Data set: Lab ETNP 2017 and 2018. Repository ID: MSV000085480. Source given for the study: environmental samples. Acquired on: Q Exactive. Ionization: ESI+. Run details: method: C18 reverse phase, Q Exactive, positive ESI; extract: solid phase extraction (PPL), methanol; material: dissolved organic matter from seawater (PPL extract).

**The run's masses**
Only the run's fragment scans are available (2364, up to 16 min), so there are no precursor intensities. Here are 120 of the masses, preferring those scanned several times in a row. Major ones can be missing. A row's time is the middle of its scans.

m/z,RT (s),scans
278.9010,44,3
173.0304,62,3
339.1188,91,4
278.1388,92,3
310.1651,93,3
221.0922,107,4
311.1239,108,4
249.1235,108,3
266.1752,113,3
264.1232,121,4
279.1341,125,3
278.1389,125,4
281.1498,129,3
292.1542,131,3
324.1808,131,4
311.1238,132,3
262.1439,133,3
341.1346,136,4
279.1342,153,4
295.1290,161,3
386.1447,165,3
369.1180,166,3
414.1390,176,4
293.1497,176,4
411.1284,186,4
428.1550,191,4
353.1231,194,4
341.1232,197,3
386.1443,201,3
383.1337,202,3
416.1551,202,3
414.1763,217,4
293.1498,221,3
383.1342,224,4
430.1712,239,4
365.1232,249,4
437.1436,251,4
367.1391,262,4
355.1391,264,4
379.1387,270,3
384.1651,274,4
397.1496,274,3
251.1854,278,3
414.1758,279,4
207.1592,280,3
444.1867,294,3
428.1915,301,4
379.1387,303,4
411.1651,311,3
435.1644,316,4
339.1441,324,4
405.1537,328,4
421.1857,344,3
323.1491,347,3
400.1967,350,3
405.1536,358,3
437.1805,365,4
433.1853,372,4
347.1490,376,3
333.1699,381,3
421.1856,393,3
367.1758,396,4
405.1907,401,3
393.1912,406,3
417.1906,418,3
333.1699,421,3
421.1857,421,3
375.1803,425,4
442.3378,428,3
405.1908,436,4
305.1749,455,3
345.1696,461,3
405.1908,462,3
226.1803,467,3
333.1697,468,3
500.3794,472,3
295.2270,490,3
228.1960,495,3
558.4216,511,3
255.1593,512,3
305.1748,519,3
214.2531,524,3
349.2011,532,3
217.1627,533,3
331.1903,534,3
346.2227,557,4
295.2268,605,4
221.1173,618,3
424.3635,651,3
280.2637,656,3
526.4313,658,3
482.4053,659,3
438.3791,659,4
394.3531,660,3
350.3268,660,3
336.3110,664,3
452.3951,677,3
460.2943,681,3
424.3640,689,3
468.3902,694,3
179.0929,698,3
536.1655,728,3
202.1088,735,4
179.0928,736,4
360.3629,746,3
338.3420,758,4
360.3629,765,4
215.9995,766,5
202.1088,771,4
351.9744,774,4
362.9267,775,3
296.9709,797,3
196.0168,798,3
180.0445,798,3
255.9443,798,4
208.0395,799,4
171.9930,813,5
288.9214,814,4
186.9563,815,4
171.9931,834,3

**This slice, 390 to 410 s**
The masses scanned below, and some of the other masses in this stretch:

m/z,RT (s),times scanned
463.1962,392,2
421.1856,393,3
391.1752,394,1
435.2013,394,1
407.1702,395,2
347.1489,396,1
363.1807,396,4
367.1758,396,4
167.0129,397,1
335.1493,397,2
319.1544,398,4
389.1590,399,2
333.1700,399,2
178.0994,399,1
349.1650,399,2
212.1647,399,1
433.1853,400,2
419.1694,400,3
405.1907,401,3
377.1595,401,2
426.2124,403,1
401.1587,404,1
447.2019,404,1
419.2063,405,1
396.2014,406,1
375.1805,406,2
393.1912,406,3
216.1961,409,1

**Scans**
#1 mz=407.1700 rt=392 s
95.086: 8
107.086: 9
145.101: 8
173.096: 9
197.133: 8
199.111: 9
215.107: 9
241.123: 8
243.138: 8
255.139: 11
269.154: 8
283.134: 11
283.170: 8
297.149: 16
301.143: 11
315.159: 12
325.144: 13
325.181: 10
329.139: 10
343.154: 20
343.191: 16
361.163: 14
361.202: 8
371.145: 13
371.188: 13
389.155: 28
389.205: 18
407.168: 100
C21H27O8+; most likely C21H26O8 as [M+H]+. No structure assigned.
Peaks: m/z 95.086 C7H11+ | m/z 107.086 C8H11+ | m/z 145.101 C11H13+ | m/z 173.096 C12H13O+ | m/z 197.133 C15H17+ | m/z 199.111 C14H15O+ | m/z 215.107 C14H15O2+ (loss of C7H12O6) | m/z 241.123 C16H17O2+ (loss of C5H10O6) | m/z 243.138 C16H19O2+ (loss of C5H8O6) | m/z 255.139 C17H19O2+ (loss of C4H8O6) | m/z 269.154 C18H21O2+ (loss of C3H6O6) | m/z 283.134 C18H19O3+ (loss of C3H8O5) | m/z 283.170 C19H23O2+ (loss of C2H4O6) | m/z 297.149 C19H21O3+ (loss of C2H6O5) | m/z 301.143 C18H21O4+ (loss of C3H6O4) | m/z 315.159 C19H23O4+ (loss of C2H4O4) | m/z 325.144 C20H21O4+ | m/z 329.139 C19H21O5+ (loss of C2H6O3) | m/z 343.154 C20H23O5+ (loss of CH2O2 + H2O) | m/z 407.168 precursor

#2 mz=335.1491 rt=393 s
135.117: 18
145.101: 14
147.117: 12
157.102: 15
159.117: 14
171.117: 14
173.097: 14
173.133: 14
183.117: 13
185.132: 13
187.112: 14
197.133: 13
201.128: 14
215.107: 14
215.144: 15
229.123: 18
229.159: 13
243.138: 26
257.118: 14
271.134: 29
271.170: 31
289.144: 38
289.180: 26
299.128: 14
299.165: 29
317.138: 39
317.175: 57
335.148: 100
Ion formula C18H23O6+; adduct and structure open.
Peaks: m/z 135.117 C10H15+ | m/z 145.101 C11H13+ (loss of C7H10O6) | m/z 147.117 C11H15+ (loss of C7H8O6) | m/z 157.102 C12H13+ (loss of C6H10O6) | m/z 159.117 C12H15+ (loss of C6H8O6) | m/z 171.117 C13H15+ (loss of C5H8O6) | m/z 173.097 C12H13O+ (loss of C6H10O5) | m/z 173.133 C13H17+ (loss of C5H6O6) | m/z 183.117 C14H15+ (loss of C4H8O6) | m/z 185.132 C14H17+ (loss of C4H6O6) | m/z 187.112 C13H15O+ (loss of C5H8O5) | m/z 197.133 C15H17+ (loss of C3H6O6) | m/z 201.128 C14H17O+ (loss of C4H6O5) | m/z 215.107 C14H15O2+ (loss of C4H8O4) | m/z 215.144 C15H19O+ (loss of C3H4O5) | m/z 229.123 C15H17O2+ (loss of C3H6O4) | m/z 229.159 C16H21O+ (loss of C2H2O5) | m/z 243.138 C16H19O2+ (loss of C2H4O4) | m/z 257.118 C16H17O3+ (loss of C2H6O3) | m/z 271.134 C17H19O3+ (loss of CH2O2 + H2O) | m/z 289.144 C17H21O4+ (loss of CH2O2) | m/z 299.128 C18H19O4+ (loss of 2 H2O) | m/z 317.138 C18H21O5+ (loss of H2O) | m/z 335.148 precursor

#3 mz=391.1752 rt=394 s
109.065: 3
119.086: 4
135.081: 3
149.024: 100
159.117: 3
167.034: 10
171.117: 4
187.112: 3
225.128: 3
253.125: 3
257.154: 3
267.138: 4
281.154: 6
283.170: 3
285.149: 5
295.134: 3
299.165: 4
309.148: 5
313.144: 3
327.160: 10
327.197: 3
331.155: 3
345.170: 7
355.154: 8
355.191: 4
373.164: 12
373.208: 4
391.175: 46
Ion formula C21H27O7+; adduct and structure open.
Peaks: m/z 149.024 C8H5O3+ | m/z 167.034 C8H7O4+ | m/z 267.138 C18H19O2+ (loss of C3H8O5) | m/z 281.154 C19H21O2+ (loss of C2H6O5) | m/z 285.149 C18H21O3+ (loss of C3H6O4) | m/z 299.165 C19H23O3+ (loss of C2H4O4) | m/z 309.148 C20H21O3+ | m/z 327.160 C20H23O4+ (loss of CH2O2 + H2O) | m/z 345.170 C20H25O5+ (loss of CH2O2) | m/z 355.154 C21H23O5+ (loss of 2 H2O) | m/z 373.164 C21H25O6+ (loss of H2O) | m/z 391.175 precursor

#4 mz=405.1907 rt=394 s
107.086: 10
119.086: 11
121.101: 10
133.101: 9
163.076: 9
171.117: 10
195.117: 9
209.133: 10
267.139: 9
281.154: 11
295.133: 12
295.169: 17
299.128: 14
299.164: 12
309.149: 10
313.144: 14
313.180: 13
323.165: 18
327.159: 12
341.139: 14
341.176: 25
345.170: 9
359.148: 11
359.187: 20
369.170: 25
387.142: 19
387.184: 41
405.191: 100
C22H29O7+; most likely C22H28O7 as [M+H]+. No structure assigned.
Peaks: m/z 107.086 C8H11+ | m/z 119.086 C9H11+ | m/z 121.101 C9H13+ | m/z 133.101 C10H13+ | m/z 163.076 C10H11O2+ | m/z 171.117 C13H15+ | m/z 195.117 C15H15+ | m/z 209.133 C16H17+ (loss of C6H12O7) | m/z 267.139 C18H19O2+ (loss of C4H10O5) | m/z 281.154 C19H21O2+ (loss of C3H8O5) | m/z 295.133 C19H19O3+ | m/z 295.169 C20H23O2+ (loss of C2H6O5) | m/z 299.128 C18H19O4+ (loss of C4H10O3) | m/z 299.164 C19H23O3+ (loss of C3H6O4) | m/z 309.149 C20H21O3+ | m/z 313.144 C19H21O4+ (loss of C3H8O3) | m/z 313.180 C20H25O3+ (loss of C2H4O4) | m/z 323.165 C21H23O3+ | m/z 327.159 C20H23O4+ (loss of C2H6O3) | m/z 341.139 C20H21O5+ | m/z 341.176 C21H25O4+ (loss of CH2O2 + H2O) | m/z 345.170 C20H25O5+ (loss of C2H4O2) | m/z 359.148 C20H23O6+ (loss of C2H6O) | m/z 359.187 C21H27O5+ (loss of CH2O2) | m/z 369.170 C22H25O5+ (loss of 2 H2O) | m/z 405.191 precursor

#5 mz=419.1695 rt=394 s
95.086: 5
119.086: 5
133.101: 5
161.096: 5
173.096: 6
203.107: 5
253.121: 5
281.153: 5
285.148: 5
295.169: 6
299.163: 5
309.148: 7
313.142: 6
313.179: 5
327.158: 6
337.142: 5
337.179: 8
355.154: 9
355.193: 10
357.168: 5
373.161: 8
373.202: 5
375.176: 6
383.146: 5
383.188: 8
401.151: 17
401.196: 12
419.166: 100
Neutral losses: CH2O2 + H2O to 355.154. Low-mass fragments fit 161.096 C11H13O+, 119.086 C9H11+, 95.086 C7H11+.

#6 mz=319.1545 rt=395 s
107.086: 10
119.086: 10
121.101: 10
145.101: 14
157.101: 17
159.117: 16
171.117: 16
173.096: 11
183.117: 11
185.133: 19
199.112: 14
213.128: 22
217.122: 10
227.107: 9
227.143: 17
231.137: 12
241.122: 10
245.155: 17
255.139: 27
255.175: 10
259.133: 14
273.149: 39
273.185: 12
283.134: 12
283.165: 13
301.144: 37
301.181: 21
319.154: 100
Ion formula C18H23O5+; adduct and structure open.
Peaks: m/z 107.086 C8H11+ | m/z 119.086 C9H11+ | m/z 121.101 C9H13+ (loss of C9H10O5) | m/z 145.101 C11H13+ (loss of C7H10O5) | m/z 157.101 C12H13+ (loss of C6H10O5) | m/z 159.117 C12H15+ (loss of C6H8O5) | m/z 171.117 C13H15+ (loss of C5H8O5) | m/z 173.096 C12H13O+ (loss of C6H10O4) | m/z 183.117 C14H15+ (loss of C4H8O5) | m/z 185.133 C14H17+ (loss of C4H6O5) | m/z 199.112 C14H15O+ (loss of C4H8O4) | m/z 213.128 C15H17O+ (loss of C3H6O4) | m/z 217.122 C14H17O2+ (loss of C4H6O3) | m/z 227.107 C15H15O2+ (loss of C3H8O3) | m/z 227.143 C16H19O+ (loss of C2H4O4) | m/z 231.137 C15H19O2+ (loss of C3H4O3) | m/z 241.122 C16H17O2+ (loss of C2H6O3) | m/z 245.155 C16H21O2+ (loss of C2H2O3) | m/z 255.139 C17H19O2+ (loss of CH2O2 + H2O) | m/z 259.133 C16H19O3+ (loss of C2H4O2) | m/z 273.149 C17H21O3+ (loss of CH2O2) | m/z 283.134 C18H19O3+ (loss of 2 H2O) | m/z 301.144 C18H21O4+ (loss of H2O) | m/z 319.154 precursor

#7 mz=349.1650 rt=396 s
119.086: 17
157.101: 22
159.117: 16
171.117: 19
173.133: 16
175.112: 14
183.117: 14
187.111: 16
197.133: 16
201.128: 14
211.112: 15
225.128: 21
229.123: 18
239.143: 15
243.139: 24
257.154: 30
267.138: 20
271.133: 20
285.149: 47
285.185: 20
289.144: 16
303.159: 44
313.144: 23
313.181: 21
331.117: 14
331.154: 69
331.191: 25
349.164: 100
C19H25O6+; most likely C19H24O6 as [M+H]+. No structure assigned.
Peaks: m/z 119.086 C9H11+ | m/z 157.101 C12H13+ (loss of C7H12O6) | m/z 159.117 C12H15+ (loss of C7H10O6) | m/z 171.117 C13H15+ (loss of C6H10O6) | m/z 173.133 C13H17+ (loss of C6H8O6) | m/z 175.112 C12H15O+ (loss of C7H10O5) | m/z 183.117 C14H15+ (loss of C5H10O6) | m/z 187.111 C13H15O+ (loss of C6H10O5) | m/z 197.133 C15H17+ (loss of C4H8O6) | m/z 201.128 C14H17O+ (loss of C5H8O5) | m/z 211.112 C15H15O+ (loss of C4H10O5) | m/z 225.128 C16H17O+ (loss of C3H8O5) | m/z 229.123 C15H17O2+ (loss of C4H8O4) | m/z 239.143 C17H19O+ (loss of C2H6O5) | m/z 243.139 C16H19O2+ (loss of C3H6O4) | m/z 257.154 C17H21O2+ (loss of C2H4O4) | m/z 267.138 C18H19O2+ | m/z 271.133 C17H19O3+ (loss of C2H6O3) | m/z 285.149 C18H21O3+ (loss of CH2O2 + H2O) | m/z 289.144 C17H21O4+ (loss of C2H4O2) | m/z 303.159 C18H23O4+ (loss of CH2O2) | m/z 313.144 C19H21O4+ (loss of 2 H2O) | m/z 331.154 C19H23O5+ (loss of H2O) | m/z 349.164 precursor

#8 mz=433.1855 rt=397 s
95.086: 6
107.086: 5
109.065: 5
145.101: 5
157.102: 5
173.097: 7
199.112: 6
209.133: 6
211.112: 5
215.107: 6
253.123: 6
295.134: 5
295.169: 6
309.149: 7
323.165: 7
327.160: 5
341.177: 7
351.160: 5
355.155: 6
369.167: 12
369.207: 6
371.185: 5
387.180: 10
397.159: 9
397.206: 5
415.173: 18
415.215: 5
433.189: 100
Neutral losses: CH2O2 to 387.180, C6H12O6 to 253.123. Low-mass fragments fit 145.101 C11H13+, 109.065 C7H9O+, 107.086 C8H11+, 95.086 C7H11+.

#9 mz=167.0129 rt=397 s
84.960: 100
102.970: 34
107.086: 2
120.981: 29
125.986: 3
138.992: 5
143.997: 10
Reads as inorganic or metal-containing ion.

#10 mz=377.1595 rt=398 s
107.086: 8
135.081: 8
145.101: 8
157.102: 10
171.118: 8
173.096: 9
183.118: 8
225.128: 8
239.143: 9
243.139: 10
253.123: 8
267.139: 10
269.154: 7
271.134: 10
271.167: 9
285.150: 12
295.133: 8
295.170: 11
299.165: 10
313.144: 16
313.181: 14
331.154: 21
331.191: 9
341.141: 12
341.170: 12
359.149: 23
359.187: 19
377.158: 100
Ion formula C20H25O7+; adduct and structure open.
Peaks: m/z 107.086 C8H11+ | m/z 135.081 C9H11O+ | m/z 145.101 C11H13+ | m/z 157.102 C12H13+ | m/z 171.118 C13H15+ | m/z 173.096 C12H13O+ | m/z 183.118 C14H15+ (loss of C6H10O7) | m/z 225.128 C16H17O+ (loss of C4H8O6) | m/z 239.143 C17H19O+ (loss of C3H6O6) | m/z 243.139 C16H19O2+ (loss of C4H6O5) | m/z 253.123 C17H17O2+ (loss of C3H8O5) | m/z 267.139 C18H19O2+ (loss of C2H6O5) | m/z 269.154 C18H21O2+ (loss of C2H4O5) | m/z 271.134 C17H19O3+ (loss of C3H6O4) | m/z 285.150 C18H21O3+ (loss of C2H4O4) | m/z 295.133 C19H19O3+ | m/z 299.165 C19H23O3+ (loss of CH2O4) | m/z 313.144 C19H21O4+ (loss of CH2O2 + H2O) | m/z 331.154 C19H23O5+ (loss of CH2O2) | m/z 359.149 C20H23O6+ (loss of H2O) | m/z 377.158 precursor

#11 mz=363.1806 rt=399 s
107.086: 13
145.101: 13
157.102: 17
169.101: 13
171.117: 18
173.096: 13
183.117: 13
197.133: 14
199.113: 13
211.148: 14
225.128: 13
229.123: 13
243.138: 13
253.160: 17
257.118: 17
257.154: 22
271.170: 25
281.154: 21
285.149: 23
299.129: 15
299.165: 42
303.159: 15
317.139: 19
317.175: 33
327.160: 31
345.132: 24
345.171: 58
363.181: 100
C20H27O6+; most likely C20H26O6 as [M+H]+. No structure assigned.
Peaks: m/z 107.086 C8H11+ | m/z 145.101 C11H13+ | m/z 157.102 C12H13+ | m/z 169.101 C13H13+ (loss of C7H14O6) | m/z 171.117 C13H15+ (loss of C7H12O6) | m/z 173.096 C12H13O+ (loss of C8H14O5) | m/z 183.117 C14H15+ (loss of C6H12O6) | m/z 197.133 C15H17+ (loss of C5H10O6) | m/z 199.113 C14H15O+ (loss of C6H12O5) | m/z 211.148 C16H19+ (loss of C4H8O6) | m/z 225.128 C16H17O+ (loss of C4H10O5) | m/z 229.123 C15H17O2+ (loss of C5H10O4) | m/z 243.138 C16H19O2+ (loss of C4H8O4) | m/z 253.160 C18H21O+ (loss of C2H6O5) | m/z 257.118 C16H17O3+ (loss of C4H10O3) | m/z 257.154 C17H21O2+ (loss of C3H6O4) | m/z 271.170 C18H23O2+ (loss of C2H4O4) | m/z 281.154 C19H21O2+ | m/z 285.149 C18H21O3+ (loss of C2H6O3) | m/z 299.129 C18H19O4+ | m/z 299.165 C19H23O3+ (loss of CH2O2 + H2O) | m/z 303.159 C18H23O4+ (loss of C2H4O2) | m/z 317.139 C18H21O5+ (loss of C2H6O) | m/z 317.175 C19H25O4+ (loss of CH2O2) | m/z 327.160 C20H23O4+ (loss of 2 H2O) | m/z 345.171 C20H25O5+ (loss of H2O) | m/z 363.181 precursor

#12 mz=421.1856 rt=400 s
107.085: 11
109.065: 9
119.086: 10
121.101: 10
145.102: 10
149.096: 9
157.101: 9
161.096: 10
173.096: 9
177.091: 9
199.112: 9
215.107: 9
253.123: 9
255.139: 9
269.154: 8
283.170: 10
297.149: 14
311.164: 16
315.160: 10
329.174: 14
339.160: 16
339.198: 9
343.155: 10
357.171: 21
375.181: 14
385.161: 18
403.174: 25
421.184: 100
C22H29O8+; most likely C22H28O8 as [M+H]+. No structure assigned.
Ranked candidates for C22H28O8 [M+H]+: CC1CC12C(=O)C1=C(C(=O)C2O)C2(C)CCCC(C)(CC(=O)O)C2C(O)C1OC=O 0.10 | not listed 0.90
Peaks: m/z 107.085 C8H11+ | m/z 109.065 C7H9O+ | m/z 119.086 C9H11+ | m/z 121.101 C9H13+ | m/z 145.102 C11H13+ | m/z 149.096 C10H13O+ | m/z 157.101 C12H13+ | m/z 161.096 C11H13O+ | m/z 173.096 C12H13O+ | m/z 177.091 C11H13O2+ | m/z 199.112 C14H15O+ | m/z 215.107 C14H15O2+ | m/z 253.123 C17H17O2+ (loss of C5H12O6) | m/z 255.139 C17H19O2+ (loss of C5H10O6) | m/z 269.154 C18H21O2+ (loss of C4H8O6) | m/z 283.170 C19H23O2+ (loss of C3H6O6) | m/z 297.149 C19H21O3+ (loss of C3H8O5) | m/z 311.164 C20H23O3+ (loss of C2H6O5) | m/z 315.160 C19H23O4+ (loss of C3H6O4) | m/z 329.174 C20H25O4+ (loss of C2H4O4) | m/z 339.160 C21H23O4+ | m/z 343.155 C20H23O5+ (loss of C2H6O3) | m/z 357.171 C21H25O5+ (loss of CH2O2 + H2O) | m/z 375.181 C21H27O6+ (loss of CH2O2) | m/z 421.184 precursor

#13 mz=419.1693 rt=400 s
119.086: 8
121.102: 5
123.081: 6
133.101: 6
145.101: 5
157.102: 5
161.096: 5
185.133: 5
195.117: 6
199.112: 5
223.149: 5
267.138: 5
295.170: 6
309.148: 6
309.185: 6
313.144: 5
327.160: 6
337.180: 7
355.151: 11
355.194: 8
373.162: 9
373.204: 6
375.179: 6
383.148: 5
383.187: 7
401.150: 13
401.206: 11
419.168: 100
Ion formula probably C22H27O8+. A better scan would help confirm this.
Peaks: m/z 119.086 C9H11+ | m/z 121.102 C9H13+ | m/z 123.081 C8H11O+ | m/z 133.101 C10H13+ | m/z 145.101 C11H13+ | m/z 157.102 C12H13+ | m/z 161.096 C11H13O+ | m/z 185.133 C14H17+ | m/z 195.117 C15H15+ | m/z 199.112 C14H15O+ | m/z 223.149 C17H19+ (loss of C5H8O8) | m/z 267.138 C18H19O2+ (loss of C4H8O6) | m/z 295.170 C20H23O2+ (loss of C2H4O6) | m/z 309.148 C20H21O3+ (loss of C2H6O5) | m/z 313.144 C19H21O4+ (loss of C3H6O4) | m/z 327.160 C20H23O4+ (loss of C2H4O4) | m/z 375.179 C21H27O6+ (loss of CO2) | m/z 383.148 C22H23O6+ (loss of 2 H2O) | m/z 419.168 precursor

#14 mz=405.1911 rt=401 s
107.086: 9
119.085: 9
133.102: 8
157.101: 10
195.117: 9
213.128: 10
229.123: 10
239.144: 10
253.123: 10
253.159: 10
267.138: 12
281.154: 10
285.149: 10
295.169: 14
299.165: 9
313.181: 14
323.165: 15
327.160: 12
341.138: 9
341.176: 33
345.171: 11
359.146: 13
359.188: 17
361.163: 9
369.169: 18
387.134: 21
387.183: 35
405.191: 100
C22H29O7+; most likely C22H28O7 as [M+H]+. No structure assigned.
Peaks: m/z 107.086 C8H11+ | m/z 119.085 C9H11+ | m/z 133.102 C10H13+ | m/z 157.101 C12H13+ | m/z 195.117 C15H15+ | m/z 213.128 C15H17O+ (loss of C7H12O6) | m/z 229.123 C15H17O2+ (loss of C7H12O5) | m/z 239.144 C17H19O+ (loss of C5H10O6) | m/z 253.123 C17H17O2+ (loss of C5H12O5) | m/z 253.159 C18H21O+ (loss of C4H8O6) | m/z 267.138 C18H19O2+ (loss of C4H10O5) | m/z 281.154 C19H21O2+ (loss of C3H8O5) | m/z 285.149 C18H21O3+ (loss of C4H8O4) | m/z 295.169 C20H23O2+ (loss of C2H6O5) | m/z 299.165 C19H23O3+ (loss of C3H6O4) | m/z 313.181 C20H25O3+ (loss of C2H4O4) | m/z 323.165 C21H23O3+ | m/z 327.160 C20H23O4+ (loss of C2H6O3) | m/z 341.138 C20H21O5+ | m/z 341.176 C21H25O4+ (loss of CH2O2 + H2O) | m/z 345.171 C20H25O5+ (loss of C2H4O2) | m/z 405.191 precursor

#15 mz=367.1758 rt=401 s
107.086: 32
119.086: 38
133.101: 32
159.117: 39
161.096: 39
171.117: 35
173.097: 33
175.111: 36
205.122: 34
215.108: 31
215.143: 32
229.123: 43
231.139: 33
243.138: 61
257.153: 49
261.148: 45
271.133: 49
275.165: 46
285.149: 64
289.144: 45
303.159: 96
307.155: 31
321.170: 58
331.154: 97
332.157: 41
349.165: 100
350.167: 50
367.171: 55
C19H27O7+; most likely C19H26O7 as [M+H]+. No structure assigned.
Peaks: m/z 107.086 C8H11+ | m/z 119.086 C9H11+ | m/z 133.101 C10H13+ | m/z 159.117 C12H15+ | m/z 161.096 C11H13O+ | m/z 171.117 C13H15+ (loss of C6H12O7) | m/z 173.097 C12H13O+ (loss of C7H14O6) | m/z 175.111 C12H15O+ (loss of C7H12O6) | m/z 205.122 C13H17O2+ (loss of C6H10O5) | m/z 215.108 C14H15O2+ (loss of C5H12O5) | m/z 215.143 C15H19O+ (loss of C4H8O6) | m/z 229.123 C15H17O2+ (loss of C4H10O5) | m/z 231.139 C15H19O2+ (loss of C4H8O5) | m/z 243.138 C16H19O2+ (loss of C3H8O5) | m/z 257.153 C17H21O2+ (loss of C2H6O5) | m/z 261.148 C16H21O3+ (loss of C3H6O4) | m/z 271.133 C17H19O3+ | m/z 275.165 C17H23O3+ (loss of C2H4O4) | m/z 285.149 C18H21O3+ | m/z 289.144 C17H21O4+ (loss of C2H6O3) | m/z 303.159 C18H23O4+ (loss of CH2O2 + H2O) | m/z 307.155 C17H23O5+ (loss of C2H4O2) | m/z 321.170 C18H25O5+ (loss of CH2O2) | m/z 331.154 C19H23O5+ (loss of 2 H2O) | m/z 349.165 C19H25O6+ (loss of H2O)

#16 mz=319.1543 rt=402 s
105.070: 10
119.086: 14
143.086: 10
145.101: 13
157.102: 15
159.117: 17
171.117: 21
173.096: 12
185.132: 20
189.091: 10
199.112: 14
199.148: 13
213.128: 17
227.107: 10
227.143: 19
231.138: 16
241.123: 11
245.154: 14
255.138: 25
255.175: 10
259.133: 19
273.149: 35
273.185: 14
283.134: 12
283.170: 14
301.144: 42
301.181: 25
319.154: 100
Ion formula C18H23O5+; adduct and structure open.
Peaks: m/z 105.070 C8H9+ | m/z 119.086 C9H11+ | m/z 143.086 C11H11+ (loss of C7H12O5) | m/z 145.101 C11H13+ (loss of C7H10O5) | m/z 157.102 C12H13+ (loss of C6H10O5) | m/z 159.117 C12H15+ (loss of C6H8O5) | m/z 171.117 C13H15+ (loss of C5H8O5) | m/z 173.096 C12H13O+ (loss of C6H10O4) | m/z 185.132 C14H17+ (loss of C4H6O5) | m/z 189.091 C12H13O2+ (loss of C6H10O3) | m/z 199.112 C14H15O+ (loss of C4H8O4) | m/z 199.148 C15H19+ (loss of C3H4O5) | m/z 213.128 C15H17O+ (loss of C3H6O4) | m/z 227.107 C15H15O2+ (loss of C3H8O3) | m/z 227.143 C16H19O+ (loss of C2H4O4) | m/z 231.138 C15H19O2+ (loss of C3H4O3) | m/z 241.123 C16H17O2+ (loss of C2H6O3) | m/z 245.154 C16H21O2+ (loss of C2H2O3) | m/z 255.138 C17H19O2+ (loss of CH2O2 + H2O) | m/z 259.133 C16H19O3+ (loss of C2H4O2) | m/z 273.149 C17H21O3+ (loss of CH2O2) | m/z 283.134 C18H19O3+ (loss of 2 H2O) | m/z 301.144 C18H21O4+ (loss of H2O) | m/z 319.154 precursor

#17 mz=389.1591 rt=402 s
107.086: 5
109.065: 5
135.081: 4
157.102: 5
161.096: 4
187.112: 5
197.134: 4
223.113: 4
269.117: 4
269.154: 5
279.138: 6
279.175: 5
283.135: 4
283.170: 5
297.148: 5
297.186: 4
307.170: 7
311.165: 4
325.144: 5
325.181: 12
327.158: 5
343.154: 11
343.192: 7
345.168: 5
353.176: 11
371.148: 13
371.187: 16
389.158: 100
Comes out with scan 15, and together they fit one molecule, C19H26O7, as [M+H]+ there and [M+Na]+ here. So this ion is probably C19H26NaO7+.

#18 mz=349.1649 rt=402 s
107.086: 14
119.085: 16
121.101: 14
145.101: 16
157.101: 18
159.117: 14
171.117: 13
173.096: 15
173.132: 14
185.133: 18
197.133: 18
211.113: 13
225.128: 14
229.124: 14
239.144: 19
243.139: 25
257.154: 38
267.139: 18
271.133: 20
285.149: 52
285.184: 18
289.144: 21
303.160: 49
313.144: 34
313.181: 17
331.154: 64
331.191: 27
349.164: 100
Ion formula C19H25O6+; adduct and structure open.
Peaks: m/z 107.086 C8H11+ | m/z 119.085 C9H11+ | m/z 121.101 C9H13+ | m/z 145.101 C11H13+ | m/z 157.101 C12H13+ (loss of C7H12O6) | m/z 159.117 C12H15+ (loss of C7H10O6) | m/z 171.117 C13H15+ (loss of C6H10O6) | m/z 173.096 C12H13O+ (loss of C7H12O5) | m/z 173.132 C13H17+ (loss of C6H8O6) | m/z 185.133 C14H17+ (loss of C5H8O6) | m/z 197.133 C15H17+ (loss of C4H8O6) | m/z 225.128 C16H17O+ (loss of C3H8O5) | m/z 239.144 C17H19O+ (loss of C2H6O5) | m/z 243.139 C16H19O2+ (loss of C3H6O4) | m/z 257.154 C17H21O2+ (loss of C2H4O4) | m/z 267.139 C18H19O2+ | m/z 271.133 C17H19O3+ (loss of C2H6O3) | m/z 285.149 C18H21O3+ (loss of CH2O2 + H2O) | m/z 289.144 C17H21O4+ (loss of C2H4O2) | m/z 303.160 C18H23O4+ (loss of CH2O2) | m/z 313.144 C19H21O4+ (loss of 2 H2O) | m/z 331.154 C19H23O5+ (loss of H2O) | m/z 349.164 precursor

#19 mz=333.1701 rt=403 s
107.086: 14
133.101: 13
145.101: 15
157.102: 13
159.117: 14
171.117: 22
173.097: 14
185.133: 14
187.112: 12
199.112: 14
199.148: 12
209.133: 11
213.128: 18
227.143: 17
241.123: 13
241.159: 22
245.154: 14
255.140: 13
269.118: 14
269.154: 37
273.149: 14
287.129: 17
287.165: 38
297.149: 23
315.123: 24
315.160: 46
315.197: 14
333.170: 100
Ion formula C19H25O5+; adduct and structure open.
Peaks: m/z 107.086 C8H11+ | m/z 133.101 C10H13+ | m/z 145.101 C11H13+ (loss of C8H12O5) | m/z 157.102 C12H13+ (loss of C7H12O5) | m/z 159.117 C12H15+ (loss of C7H10O5) | m/z 171.117 C13H15+ (loss of C6H10O5) | m/z 173.097 C12H13O+ (loss of C7H12O4) | m/z 185.133 C14H17+ (loss of C5H8O5) | m/z 187.112 C13H15O+ (loss of C6H10O4) | m/z 199.112 C14H15O+ (loss of C5H10O4) | m/z 199.148 C15H19+ (loss of C4H6O5) | m/z 209.133 C16H17+ (loss of C3H8O5) | m/z 213.128 C15H17O+ (loss of C4H8O4) | m/z 227.143 C16H19O+ (loss of C3H6O4) | m/z 241.123 C16H17O2+ (loss of C3H8O3) | m/z 241.159 C17H21O+ (loss of C2H4O4) | m/z 245.154 C16H21O2+ (loss of C3H4O3) | m/z 269.118 C17H17O3+ | m/z 269.154 C18H21O2+ (loss of CH2O2 + H2O) | m/z 273.149 C17H21O3+ (loss of C2H4O2) | m/z 287.165 C18H23O3+ (loss of CH2O2) | m/z 297.149 C19H21O3+ (loss of 2 H2O) | m/z 315.160 C19H23O4+ (loss of H2O) | m/z 333.170 precursor

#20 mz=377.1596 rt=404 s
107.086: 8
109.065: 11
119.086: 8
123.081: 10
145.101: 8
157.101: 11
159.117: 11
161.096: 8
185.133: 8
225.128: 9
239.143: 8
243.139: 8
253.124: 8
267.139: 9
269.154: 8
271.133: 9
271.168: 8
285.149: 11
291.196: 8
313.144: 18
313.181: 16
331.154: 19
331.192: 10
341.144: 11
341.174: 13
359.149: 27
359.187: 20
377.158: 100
Ion formula C20H25O7+; adduct and structure open.
Peaks: m/z 107.086 C8H11+ | m/z 109.065 C7H9O+ | m/z 119.086 C9H11+ | m/z 123.081 C8H11O+ | m/z 145.101 C11H13+ | m/z 157.101 C12H13+ | m/z 159.117 C12H15+ | m/z 161.096 C11H13O+ | m/z 185.133 C14H17+ (loss of C6H8O7) | m/z 225.128 C16H17O+ (loss of C4H8O6) | m/z 239.143 C17H19O+ (loss of C3H6O6) | m/z 243.139 C16H19O2+ (loss of C4H6O5) | m/z 267.139 C18H19O2+ (loss of C2H6O5) | m/z 269.154 C18H21O2+ (loss of C2H4O5) | m/z 271.133 C17H19O3+ (loss of C3H6O4) | m/z 285.149 C18H21O3+ (loss of C2H4O4) | m/z 313.144 C19H21O4+ (loss of CH2O2 + H2O) | m/z 331.154 C19H23O5+ (loss of CH2O2) | m/z 359.149 C20H23O6+ (loss of H2O) | m/z 377.158 precursor

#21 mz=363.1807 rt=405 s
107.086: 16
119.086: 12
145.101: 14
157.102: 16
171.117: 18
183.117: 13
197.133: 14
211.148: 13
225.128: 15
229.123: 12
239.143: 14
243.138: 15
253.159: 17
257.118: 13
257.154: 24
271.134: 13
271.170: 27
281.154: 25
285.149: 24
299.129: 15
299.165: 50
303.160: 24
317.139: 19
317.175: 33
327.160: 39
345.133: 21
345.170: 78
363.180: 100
Ion formula C20H27O6+; adduct and structure open.
Peaks: m/z 107.086 C8H11+ | m/z 119.086 C9H11+ | m/z 145.101 C11H13+ | m/z 157.102 C12H13+ | m/z 171.117 C13H15+ (loss of C7H12O6) | m/z 183.117 C14H15+ (loss of C6H12O6) | m/z 197.133 C15H17+ (loss of C5H10O6) | m/z 211.148 C16H19+ (loss of C4H8O6) | m/z 225.128 C16H17O+ (loss of C4H10O5) | m/z 229.123 C15H17O2+ (loss of C5H10O4) | m/z 239.143 C17H19O+ (loss of C3H8O5) | m/z 243.138 C16H19O2+ (loss of C4H8O4) | m/z 253.159 C18H21O+ (loss of C2H6O5) | m/z 257.118 C16H17O3+ (loss of C4H10O3) | m/z 257.154 C17H21O2+ (loss of C3H6O4) | m/z 271.134 C17H19O3+ (loss of C3H8O3) | m/z 271.170 C18H23O2+ (loss of C2H4O4) | m/z 281.154 C19H21O2+ | m/z 285.149 C18H21O3+ (loss of C2H6O3) | m/z 299.129 C18H19O4+ | m/z 299.165 C19H23O3+ (loss of CH2O2 + H2O) | m/z 303.160 C18H23O4+ (loss of C2H4O2) | m/z 317.139 C18H21O5+ (loss of C2H6O) | m/z 317.175 C19H25O4+ (loss of CH2O2) | m/z 327.160 C20H23O4+ (loss of 2 H2O) | m/z 345.170 C20H25O5+ (loss of H2O) | m/z 363.180 precursor

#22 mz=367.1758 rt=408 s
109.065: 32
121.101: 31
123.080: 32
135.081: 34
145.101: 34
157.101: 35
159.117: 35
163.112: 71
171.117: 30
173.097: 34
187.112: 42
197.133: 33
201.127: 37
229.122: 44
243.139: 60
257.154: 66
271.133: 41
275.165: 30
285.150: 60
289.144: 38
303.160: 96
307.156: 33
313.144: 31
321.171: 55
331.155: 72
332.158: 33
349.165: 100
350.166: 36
C19H27O7+; most likely C19H26O7 as [M+H]+. No structure assigned.
Peaks: m/z 109.065 C7H9O+ | m/z 121.101 C9H13+ | m/z 123.080 C8H11O+ | m/z 135.081 C9H11O+ | m/z 145.101 C11H13+ | m/z 157.101 C12H13+ | m/z 159.117 C12H15+ | m/z 163.112 C11H15O+ | m/z 171.117 C13H15+ (loss of C6H12O7) | m/z 173.097 C12H13O+ (loss of C7H14O6) | m/z 187.112 C13H15O+ (loss of C6H12O6) | m/z 197.133 C15H17+ (loss of C4H10O7) | m/z 201.127 C14H17O+ (loss of C5H10O6) | m/z 229.122 C15H17O2+ (loss of C4H10O5) | m/z 243.139 C16H19O2+ (loss of C3H8O5) | m/z 257.154 C17H21O2+ (loss of C2H6O5) | m/z 271.133 C17H19O3+ | m/z 275.165 C17H23O3+ (loss of C2H4O4) | m/z 285.150 C18H21O3+ | m/z 289.144 C17H21O4+ (loss of C2H6O3) | m/z 303.160 C18H23O4+ (loss of CH2O2 + H2O) | m/z 313.144 C19H21O4+ (loss of 3 H2O) | m/z 331.155 C19H23O5+ (loss of 2 H2O) | m/z 349.165 C19H25O6+ (loss of H2O)

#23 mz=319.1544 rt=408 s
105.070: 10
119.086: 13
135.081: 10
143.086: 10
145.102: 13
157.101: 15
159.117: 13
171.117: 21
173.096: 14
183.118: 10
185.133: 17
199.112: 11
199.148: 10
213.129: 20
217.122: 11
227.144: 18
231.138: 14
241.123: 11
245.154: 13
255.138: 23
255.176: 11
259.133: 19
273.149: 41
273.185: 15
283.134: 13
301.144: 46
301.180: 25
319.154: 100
C18H23O5+; most likely C18H22O5 as [M+H]+. No structure assigned.
Peaks: m/z 105.070 C8H9+ | m/z 119.086 C9H11+ | m/z 135.081 C9H11O+ (loss of C9H12O4) | m/z 143.086 C11H11+ (loss of C7H12O5) | m/z 145.102 C11H13+ (loss of C7H10O5) | m/z 157.101 C12H13+ (loss of C6H10O5) | m/z 159.117 C12H15+ (loss of C6H8O5) | m/z 171.117 C13H15+ (loss of C5H8O5) | m/z 173.096 C12H13O+ (loss of C6H10O4) | m/z 183.118 C14H15+ (loss of C4H8O5) | m/z 185.133 C14H17+ (loss of C4H6O5) | m/z 199.112 C14H15O+ (loss of C4H8O4) | m/z 199.148 C15H19+ (loss of C3H4O5) | m/z 213.129 C15H17O+ (loss of C3H6O4) | m/z 217.122 C14H17O2+ (loss of C4H6O3) | m/z 227.144 C16H19O+ (loss of C2H4O4) | m/z 231.138 C15H19O2+ (loss of C3H4O3) | m/z 241.123 C16H17O2+ (loss of C2H6O3) | m/z 245.154 C16H21O2+ (loss of C2H2O3) | m/z 255.138 C17H19O2+ (loss of CH2O2 + H2O) | m/z 259.133 C16H19O3+ (loss of C2H4O2) | m/z 273.149 C17H21O3+ (loss of CH2O2) | m/z 283.134 C18H19O3+ (loss of 2 H2O) | m/z 301.144 C18H21O4+ (loss of H2O) | m/z 319.154 precursor

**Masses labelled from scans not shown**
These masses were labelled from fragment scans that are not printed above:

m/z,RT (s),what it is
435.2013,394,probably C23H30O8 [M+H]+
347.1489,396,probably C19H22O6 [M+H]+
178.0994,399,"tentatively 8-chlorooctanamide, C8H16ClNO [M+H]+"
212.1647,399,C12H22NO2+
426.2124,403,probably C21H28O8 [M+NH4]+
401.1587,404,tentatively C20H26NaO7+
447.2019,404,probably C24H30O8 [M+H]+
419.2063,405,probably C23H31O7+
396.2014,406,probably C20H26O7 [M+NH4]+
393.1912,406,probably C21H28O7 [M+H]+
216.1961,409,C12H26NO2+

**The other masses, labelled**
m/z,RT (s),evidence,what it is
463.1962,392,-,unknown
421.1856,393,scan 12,probably C22H28O8 [M+H]+
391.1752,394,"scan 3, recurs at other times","C21H27O7+ (perhaps background, or a peak's tail)"
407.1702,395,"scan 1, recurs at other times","probably C21H26O8 [M+H]+ (perhaps background, or a peak's tail)"
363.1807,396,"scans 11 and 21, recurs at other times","probably C20H26O6 [M+H]+ (perhaps background, or a peak's tail)"
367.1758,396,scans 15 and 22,probably C19H26O7 [M+H]+
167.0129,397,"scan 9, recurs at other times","probably an inorganic or metal-containing ion (perhaps background, or a peak's tail)"
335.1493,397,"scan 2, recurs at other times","C18H23O6+ (perhaps background, or a peak's tail)"
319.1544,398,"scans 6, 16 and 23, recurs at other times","probably C18H22O5 [M+H]+ (perhaps background, or a peak's tail)"
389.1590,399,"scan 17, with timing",probably [M+Na]+ of the molecule that gives 367.1758 (C19H26O7)
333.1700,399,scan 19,C19H25O5+
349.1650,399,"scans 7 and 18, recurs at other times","probably C19H24O6 [M+H]+ (perhaps background, or a peak's tail)"
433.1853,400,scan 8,unknown
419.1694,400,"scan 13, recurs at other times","tentatively C22H27O8+ (perhaps background, or a peak's tail)"
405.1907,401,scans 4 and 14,probably C22H28O7 [M+H]+
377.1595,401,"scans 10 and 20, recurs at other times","C20H25O7+ (perhaps background, or a peak's tail)"
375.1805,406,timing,probably [M+H-H2O]+ of the molecule that gives 393.1912 (C21H28O7)

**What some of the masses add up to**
- At 396 s, 2 masses probably come from one molecule, C19H26O7: 367.1758 [M+H]+ and 389.1590 [M+Na]+.
- At 406 s, 2 masses probably come from one molecule, C21H28O7: 393.1912 [M+H]+ and 375.1805 [M+H-H2O]+.